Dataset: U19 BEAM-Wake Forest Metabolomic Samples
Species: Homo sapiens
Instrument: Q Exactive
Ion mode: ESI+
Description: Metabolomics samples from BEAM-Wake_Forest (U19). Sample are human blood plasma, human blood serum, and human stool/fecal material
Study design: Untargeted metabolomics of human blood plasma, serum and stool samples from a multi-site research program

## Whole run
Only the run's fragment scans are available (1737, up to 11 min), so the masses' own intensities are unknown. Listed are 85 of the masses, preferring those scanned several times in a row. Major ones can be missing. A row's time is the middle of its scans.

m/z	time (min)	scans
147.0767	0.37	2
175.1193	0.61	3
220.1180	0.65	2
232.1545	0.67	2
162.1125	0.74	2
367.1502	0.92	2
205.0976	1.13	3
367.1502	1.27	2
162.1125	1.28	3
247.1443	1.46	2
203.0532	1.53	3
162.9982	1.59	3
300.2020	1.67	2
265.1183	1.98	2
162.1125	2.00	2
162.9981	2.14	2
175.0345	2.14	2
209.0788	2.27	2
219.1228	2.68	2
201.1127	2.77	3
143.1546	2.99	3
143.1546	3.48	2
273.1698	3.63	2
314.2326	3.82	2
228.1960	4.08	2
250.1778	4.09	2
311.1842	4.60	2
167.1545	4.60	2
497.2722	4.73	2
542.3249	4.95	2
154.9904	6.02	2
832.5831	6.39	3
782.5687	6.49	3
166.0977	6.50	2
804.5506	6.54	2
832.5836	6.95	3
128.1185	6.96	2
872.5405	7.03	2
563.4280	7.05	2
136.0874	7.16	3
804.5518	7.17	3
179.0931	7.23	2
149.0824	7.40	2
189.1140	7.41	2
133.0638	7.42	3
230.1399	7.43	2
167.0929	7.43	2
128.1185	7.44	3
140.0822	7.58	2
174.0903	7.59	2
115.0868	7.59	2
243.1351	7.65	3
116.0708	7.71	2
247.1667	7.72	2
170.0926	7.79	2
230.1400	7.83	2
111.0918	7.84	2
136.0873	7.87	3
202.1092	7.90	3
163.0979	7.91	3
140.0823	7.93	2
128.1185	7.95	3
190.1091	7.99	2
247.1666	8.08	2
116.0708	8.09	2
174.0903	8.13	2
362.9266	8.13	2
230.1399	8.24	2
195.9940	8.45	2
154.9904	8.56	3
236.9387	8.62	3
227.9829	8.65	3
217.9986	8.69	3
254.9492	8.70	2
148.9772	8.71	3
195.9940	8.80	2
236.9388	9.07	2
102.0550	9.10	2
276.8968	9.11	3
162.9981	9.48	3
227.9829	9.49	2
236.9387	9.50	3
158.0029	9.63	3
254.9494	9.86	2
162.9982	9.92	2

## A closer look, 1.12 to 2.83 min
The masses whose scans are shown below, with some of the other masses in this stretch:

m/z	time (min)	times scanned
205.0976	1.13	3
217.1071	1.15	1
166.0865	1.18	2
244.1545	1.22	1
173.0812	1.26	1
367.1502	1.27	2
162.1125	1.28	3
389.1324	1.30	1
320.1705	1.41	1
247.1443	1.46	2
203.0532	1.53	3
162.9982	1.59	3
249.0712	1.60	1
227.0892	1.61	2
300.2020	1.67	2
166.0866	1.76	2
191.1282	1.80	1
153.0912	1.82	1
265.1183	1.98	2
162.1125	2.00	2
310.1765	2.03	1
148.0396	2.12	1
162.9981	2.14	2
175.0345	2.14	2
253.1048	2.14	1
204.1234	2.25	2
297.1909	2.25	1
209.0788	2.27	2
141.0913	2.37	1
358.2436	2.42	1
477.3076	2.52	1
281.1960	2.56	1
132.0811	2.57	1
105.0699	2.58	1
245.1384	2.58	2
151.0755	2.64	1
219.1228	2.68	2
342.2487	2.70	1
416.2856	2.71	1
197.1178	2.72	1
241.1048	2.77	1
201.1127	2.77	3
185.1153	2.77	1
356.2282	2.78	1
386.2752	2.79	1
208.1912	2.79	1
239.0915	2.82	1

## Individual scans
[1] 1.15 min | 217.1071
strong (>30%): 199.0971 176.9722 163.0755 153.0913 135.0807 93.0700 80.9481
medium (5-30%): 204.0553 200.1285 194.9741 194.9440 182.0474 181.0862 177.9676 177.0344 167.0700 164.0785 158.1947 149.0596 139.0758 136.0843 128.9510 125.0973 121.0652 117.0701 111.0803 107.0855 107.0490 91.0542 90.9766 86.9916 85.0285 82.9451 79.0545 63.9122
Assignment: Likely formula C10H16O5 ([M+H]+, ion C10H17O5+). (p = 0.98).
Peaks:
79.0545 = C6H7+
85.0285 = C4H5O2+
91.0542 = C7H7+
93.0700 = C7H9+
107.0490 = C7H7O+
107.0855 = C8H11+
111.0803 = C7H11O+
117.0701 = C9H9+
121.0652 = C8H9O+
135.0807 = C9H11O+
139.0758 = C8H11O2+
149.0596 = C9H9O2+
153.0913 = C9H13O2+
163.0755 = C10H11O2+
167.0700 = C9H11O3+
181.0862 = C10H13O3+
199.0971 = C10H15O4+

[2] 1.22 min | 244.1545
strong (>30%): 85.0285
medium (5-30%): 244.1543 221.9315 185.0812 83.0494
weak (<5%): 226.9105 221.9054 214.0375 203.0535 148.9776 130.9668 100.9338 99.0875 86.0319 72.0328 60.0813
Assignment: acylcarnitine; CAR 5:1; C12H21NO4; [M+H]+.
Peaks:
83.0494 = C5H7O+
85.0285 = C4H5O2+
185.0812 = C9H13O4+
244.1543 = precursor

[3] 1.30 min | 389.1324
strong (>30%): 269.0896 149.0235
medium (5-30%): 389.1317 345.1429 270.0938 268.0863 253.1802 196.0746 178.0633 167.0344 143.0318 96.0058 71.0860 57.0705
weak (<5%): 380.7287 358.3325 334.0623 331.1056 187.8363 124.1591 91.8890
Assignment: Likely formula C17H22N2O7 ([M+Na]+, ion C17H22N2NaO7+). (p = 0.96).
Candidates for C17H22N2O7 [M+Na]+, with the chance of each:
O=CC(NC(Cc1c[nH]c2ccccc12)C(=O)O)C(O)C(O)C(O)CO (in silico) 0.17
Tryptophan 2-C-mannoside, NC(Cc1c(C2OC(CO)C(O)C(O)C2O)[nH]c2ccccc12)C(=O)O 0.08
O=C(O)C1Cc2c([nH]c3ccccc23)C(C(O)C(O)C(O)C(O)CO)N1 0.04
other 0.71
Peaks:
57.0705 = C4H9+
71.0860 = C5H11+
96.0058 = C2H3NNaO2+
143.0318 = C4H8NaO4+
149.0235 = C8H5O3+
167.0344 = C8H7O4+
178.0633 = C11H9NNa+
196.0746 = C11H11NNaO+
269.0896 = C13H14N2NaO3+
345.1429 = C16H22N2NaO5+
389.1317 = precursor

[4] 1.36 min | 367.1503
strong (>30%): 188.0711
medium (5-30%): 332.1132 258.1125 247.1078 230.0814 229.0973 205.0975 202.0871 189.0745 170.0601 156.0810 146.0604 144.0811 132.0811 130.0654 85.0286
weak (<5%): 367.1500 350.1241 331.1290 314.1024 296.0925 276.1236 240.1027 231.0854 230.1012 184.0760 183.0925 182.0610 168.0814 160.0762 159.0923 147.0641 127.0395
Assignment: Elutes with scan 3, and together they fit one molecule, C17H22N2O7, as [M+Na]+ there and [M+H]+ here. Tentatively Tryptophan 2-C-mannoside, NC(Cc1c(C2OC(CO)C(O)C(O)C2O)[nH]c2ccccc12)C(=O)O (C17H22N2O7, [M+H]+). (p = 0.52).
Candidates for C17H22N2O7 [M+H]+, with the chance of each:
Tryptophan 2-C-mannoside, NC(Cc1c(C2OC(CO)C(O)C(O)C2O)[nH]c2ccccc12)C(=O)O 0.52
1-beta-D-Glucopyranosyl-L-tryptophan, NC(Cc1cn(C2OC(CO)C(O)C(O)C2O)c2ccccc12)C(=O)O 0.17
other 0.31
Peaks:
85.0286 = C4H5O2+
130.0654 = C9H8N+
132.0811 = C9H10N+
144.0811 = C10H10N+
146.0604 = C9H8NO+
156.0810 = C11H10N+
170.0601 = C11H8NO+
184.0760 = C12H10NO+
188.0711 = C11H10NO2+
202.0871 = C12H12NO2+
205.0975 = C11H13N2O2+
229.0973 = C13H13N2O2+
230.0814 = C13H12NO3+
247.1078 = C13H15N2O3+
258.1125 = C15H16NO3+
276.1236 = C15H18NO4+
332.1132 = C17H18NO6+
367.1500 = precursor

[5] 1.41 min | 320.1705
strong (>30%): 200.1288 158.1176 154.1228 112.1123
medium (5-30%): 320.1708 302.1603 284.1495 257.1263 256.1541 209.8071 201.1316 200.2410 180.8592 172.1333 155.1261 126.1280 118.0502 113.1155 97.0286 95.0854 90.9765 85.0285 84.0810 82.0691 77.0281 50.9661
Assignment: Likely formula C14H25NO7 ([M+H]+, ion C14H26NO7+). (p = 0.82).
Peaks:
84.0810 = C5H10N+
85.0285 = C4H5O2+
95.0854 = C7H11+
97.0286 = C5H5O2+
112.1123 = C7H14N+
118.0502 = C4H8NO3+
126.1280 = C8H16N+
154.1228 = C9H16NO+
158.1176 = C8H16NO2+
172.1333 = C9H18NO2+
200.1288 = C10H18NO3+
256.1541 = C13H22NO4+
284.1495 = C14H22NO5+
302.1603 = C14H24NO6+
320.1708 = precursor

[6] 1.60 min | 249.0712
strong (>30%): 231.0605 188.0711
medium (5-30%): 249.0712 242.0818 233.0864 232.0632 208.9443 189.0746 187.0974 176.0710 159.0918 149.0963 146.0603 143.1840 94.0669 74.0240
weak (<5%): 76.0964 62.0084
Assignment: Mass differences fit H2O to 231.0605. By mass alone: 159.0918 C10H11N2+, 149.0963 C10H13O+, 74.0240 C2H4NO2+.

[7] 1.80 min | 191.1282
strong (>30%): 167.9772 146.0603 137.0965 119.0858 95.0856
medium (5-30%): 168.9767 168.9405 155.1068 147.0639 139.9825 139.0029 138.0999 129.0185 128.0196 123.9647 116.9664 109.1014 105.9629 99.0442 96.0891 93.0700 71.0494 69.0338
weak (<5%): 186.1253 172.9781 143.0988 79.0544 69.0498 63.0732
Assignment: Likely formula C9H18O4 ([M+H]+, ion C9H19O4+). (p = 0.90).
Peaks:
69.0338 = C4H5O+
71.0494 = C4H7O+
79.0544 = C6H7+
93.0700 = C7H9+
95.0856 = C7H11+
99.0442 = C5H7O2+
109.1014 = C8H13+
119.0858 = C9H11+
137.0965 = C9H13O+
155.1068 = C9H15O2+

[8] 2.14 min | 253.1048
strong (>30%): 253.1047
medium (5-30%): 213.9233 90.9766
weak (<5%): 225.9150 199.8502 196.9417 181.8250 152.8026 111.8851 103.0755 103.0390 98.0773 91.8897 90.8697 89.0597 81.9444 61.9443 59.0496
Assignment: Ion formula C11H18NaO5+; adduct and structure open. Another ion of the same compound would help confirm this.

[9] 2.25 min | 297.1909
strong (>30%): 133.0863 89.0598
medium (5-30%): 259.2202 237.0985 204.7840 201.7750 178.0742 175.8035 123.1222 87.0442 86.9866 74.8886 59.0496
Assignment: Likely formula C13H28O7 ([M+H]+, ion C13H29O7+). This scan alone may not settle the call. (p = 0.88).
Candidates for C13H28O7 [M+H]+, with the chance of each:
hexaethylene glycol monomethyl ether, COCCOCCOCCOCCOCCOCCO 0.40
OCCCOCCOCCOCCOCCOCCO 0.13
CC(O)COCCOCCOCCOCCOCCO 0.03
other 0.44
Peaks:
59.0496 = C3H7O+
87.0442 = C4H7O2+
89.0598 = C4H9O2+
133.0863 = C6H13O3+

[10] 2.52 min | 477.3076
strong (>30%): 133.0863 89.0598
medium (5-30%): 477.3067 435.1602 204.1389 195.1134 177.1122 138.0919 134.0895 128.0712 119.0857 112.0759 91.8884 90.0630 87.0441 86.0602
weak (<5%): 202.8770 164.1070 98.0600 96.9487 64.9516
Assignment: By mass alone: 138.0919 C8H12NO+, 133.0863 C6H13O3+, 128.0712 C6H10NO2+, 119.0857 C9H11+, 112.0759 C6H10NO+, 89.0598 C4H9O2+, 87.0441 C4H7O2+, 86.0602 C4H8NO+. Often a marker: 133.0863 (polyethylene glycol unit), 89.0598 (polyethylene glycol unit); isomers are possible. Candidate ion formulas, none certain: C25H41N4O5+, score 0.15.

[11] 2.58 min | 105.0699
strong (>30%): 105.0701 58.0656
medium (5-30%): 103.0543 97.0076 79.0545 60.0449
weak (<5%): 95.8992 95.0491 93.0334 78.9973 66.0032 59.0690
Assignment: Ion formula C8H9+; adduct and structure open. May be an in-source fragment.

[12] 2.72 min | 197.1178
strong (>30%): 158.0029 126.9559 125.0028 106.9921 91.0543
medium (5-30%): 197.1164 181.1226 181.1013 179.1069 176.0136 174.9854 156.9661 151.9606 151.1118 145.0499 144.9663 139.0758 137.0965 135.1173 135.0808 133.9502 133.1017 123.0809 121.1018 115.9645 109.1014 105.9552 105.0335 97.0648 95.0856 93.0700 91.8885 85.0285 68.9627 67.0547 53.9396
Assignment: Ion formula probably C11H17O3+.

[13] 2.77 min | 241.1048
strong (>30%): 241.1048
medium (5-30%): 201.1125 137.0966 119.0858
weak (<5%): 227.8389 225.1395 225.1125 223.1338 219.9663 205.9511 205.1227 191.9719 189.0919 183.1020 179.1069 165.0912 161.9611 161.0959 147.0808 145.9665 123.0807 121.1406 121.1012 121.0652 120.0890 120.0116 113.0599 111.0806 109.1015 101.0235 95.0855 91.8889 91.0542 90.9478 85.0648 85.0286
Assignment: Tentatively 4-hydroxydecanedioic acid, O=C(O)CCCCCC(O)CCC(=O)O or a related isomer (C10H18O5, [M+Na]+). Another ion of the same compound would help confirm this. (p = 0.63).
Peaks:
85.0286 = C4H5O2+
85.0648 = C5H9O+
91.0542 = C7H7+
95.0855 = C7H11+
101.0235 = C4H5O3+
109.1015 = C8H13+
111.0806 = C7H11O+
113.0599 = C6H9O2+
119.0858 = C9H11+
121.0652 = C8H9O+
121.1012 = C9H13+
123.0807 = C8H11O+
137.0966 = C9H13O+
147.0808 = C10H11O+
165.0912 = C10H13O2+
183.1020 = C10H15O3+
201.1125 = C10H17O4+
241.1048 = precursor

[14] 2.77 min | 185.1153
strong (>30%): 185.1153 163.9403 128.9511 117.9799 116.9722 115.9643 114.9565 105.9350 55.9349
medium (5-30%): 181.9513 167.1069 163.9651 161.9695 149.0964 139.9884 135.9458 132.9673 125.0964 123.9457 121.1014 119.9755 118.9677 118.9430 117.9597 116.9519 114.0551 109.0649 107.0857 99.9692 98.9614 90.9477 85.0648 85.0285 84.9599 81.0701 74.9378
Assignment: Reads as inorganic or metal-containing ion. This scan alone may not settle the call. (p = 0.78)

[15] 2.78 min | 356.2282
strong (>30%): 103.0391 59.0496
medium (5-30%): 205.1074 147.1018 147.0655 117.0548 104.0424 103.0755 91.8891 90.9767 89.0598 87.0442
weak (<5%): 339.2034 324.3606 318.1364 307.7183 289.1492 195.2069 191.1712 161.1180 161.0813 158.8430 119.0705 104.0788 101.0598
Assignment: Tentatively CCOC(=O)COCCOCCOCCOCCOCCOC or a related isomer (C15H30O8, [M+NH4]+). (p = 0.51).
Candidates for C15H30O8 [M+NH4]+, with the chance of each:
CCOCCOCCOCCOCCOCCOCC(=O)OC 0.06
CCOC(=O)COCCOCCOCCOCCOCCOC 0.06
other 0.88
Peaks:
59.0496 = C3H7O+
87.0442 = C4H7O2+
89.0598 = C4H9O2+
103.0391 = C4H7O3+
103.0755 = C5H11O2+
117.0548 = C5H9O3+
119.0705 = C5H11O3+
147.0655 = C6H11O4+
147.1018 = C7H15O3+

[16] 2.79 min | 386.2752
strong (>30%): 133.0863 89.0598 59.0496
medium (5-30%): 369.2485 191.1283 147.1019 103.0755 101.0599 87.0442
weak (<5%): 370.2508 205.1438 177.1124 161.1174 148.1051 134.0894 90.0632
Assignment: Likely formula C17H36O8 ([M+NH4]+, ion C17H40NO8+). (p = 0.99). Likely class: Organooxygen compounds.
Peaks:
59.0496 = C3H7O+
87.0442 = C4H7O2+
89.0598 = C4H9O2+
101.0599 = C5H9O2+
103.0755 = C5H11O2+
133.0863 = C6H13O3+
147.1019 = C7H15O3+
177.1124 = C8H17O4+
191.1283 = C9H19O4+
369.2485 = C17H37O8+

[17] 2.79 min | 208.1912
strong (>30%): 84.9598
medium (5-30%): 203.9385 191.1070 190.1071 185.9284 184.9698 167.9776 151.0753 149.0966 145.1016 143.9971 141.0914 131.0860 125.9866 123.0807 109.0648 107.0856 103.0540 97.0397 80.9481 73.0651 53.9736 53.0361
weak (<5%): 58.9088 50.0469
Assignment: Reads as inorganic or metal-containing ion. This scan alone may not settle the call. (p = 0.78)

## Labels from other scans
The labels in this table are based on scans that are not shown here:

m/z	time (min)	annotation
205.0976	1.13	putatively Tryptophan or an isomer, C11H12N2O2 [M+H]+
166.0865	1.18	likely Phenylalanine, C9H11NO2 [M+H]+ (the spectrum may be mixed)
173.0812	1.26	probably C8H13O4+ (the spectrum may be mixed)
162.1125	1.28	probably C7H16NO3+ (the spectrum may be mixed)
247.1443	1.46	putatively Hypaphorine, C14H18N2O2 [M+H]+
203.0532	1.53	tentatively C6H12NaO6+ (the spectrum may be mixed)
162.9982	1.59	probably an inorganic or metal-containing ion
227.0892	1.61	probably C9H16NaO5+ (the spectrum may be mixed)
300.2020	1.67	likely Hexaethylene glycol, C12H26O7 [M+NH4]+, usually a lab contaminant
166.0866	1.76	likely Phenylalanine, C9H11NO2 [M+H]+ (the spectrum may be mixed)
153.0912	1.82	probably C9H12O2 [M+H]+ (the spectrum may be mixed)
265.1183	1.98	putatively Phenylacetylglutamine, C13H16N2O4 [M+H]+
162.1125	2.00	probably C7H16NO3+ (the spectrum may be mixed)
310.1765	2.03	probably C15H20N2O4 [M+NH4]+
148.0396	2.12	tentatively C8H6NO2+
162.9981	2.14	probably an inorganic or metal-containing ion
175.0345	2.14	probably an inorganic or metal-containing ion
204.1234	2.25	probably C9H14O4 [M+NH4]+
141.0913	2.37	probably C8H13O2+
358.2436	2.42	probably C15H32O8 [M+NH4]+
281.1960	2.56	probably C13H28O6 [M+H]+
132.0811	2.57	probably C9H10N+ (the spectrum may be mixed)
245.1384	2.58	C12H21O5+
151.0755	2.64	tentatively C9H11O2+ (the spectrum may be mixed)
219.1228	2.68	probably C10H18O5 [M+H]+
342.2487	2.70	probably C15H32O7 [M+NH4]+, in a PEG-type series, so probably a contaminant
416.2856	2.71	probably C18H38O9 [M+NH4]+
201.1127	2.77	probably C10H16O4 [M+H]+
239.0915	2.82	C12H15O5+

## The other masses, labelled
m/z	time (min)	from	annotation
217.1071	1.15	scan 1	probably C10H16O5 [M+H]+
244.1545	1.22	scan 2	CAR 5:1, C12H21NO4 [M+H]+
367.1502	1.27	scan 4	tentatively Tryptophan 2-C-mannoside, C17H22N2O7 [M+H]+
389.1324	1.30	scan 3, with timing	probably [M+Na]+ of the molecule that gives 367.1502 (tentatively Tryptophan 2-C-mannoside)
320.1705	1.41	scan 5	probably C14H25NO7 [M+H]+
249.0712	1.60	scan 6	unlabelled
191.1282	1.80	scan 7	probably C9H18O4 [M+H]+
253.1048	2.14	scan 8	probably C11H18NaO5+
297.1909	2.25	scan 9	probably C13H28O7 [M+H]+
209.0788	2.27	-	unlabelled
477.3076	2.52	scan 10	unlabelled
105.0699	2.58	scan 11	probably C8H9+
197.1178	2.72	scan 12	tentatively C11H17O3+
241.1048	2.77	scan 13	tentatively 4-hydroxydecanedioic acid or an isomer, C10H18O5 [M+Na]+
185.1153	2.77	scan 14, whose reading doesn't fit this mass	unlabelled
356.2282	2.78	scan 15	tentatively CCOC(=O)COCCOCCOCCOCCOCCOC or an isomer, C15H30O8 [M+NH4]+, usually a lab contaminant
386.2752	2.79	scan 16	probably C17H36O8 [M+NH4]+, in a PEG-type series, so probably a contaminant
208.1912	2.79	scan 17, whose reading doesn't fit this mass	unlabelled

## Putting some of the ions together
- At 1.27 min, 2 masses probably come from one molecule, tentatively Tryptophan 2-C-mannoside (C17H22N2O7): 367.1502 [M+H]+ and 389.1324 [M+Na]+.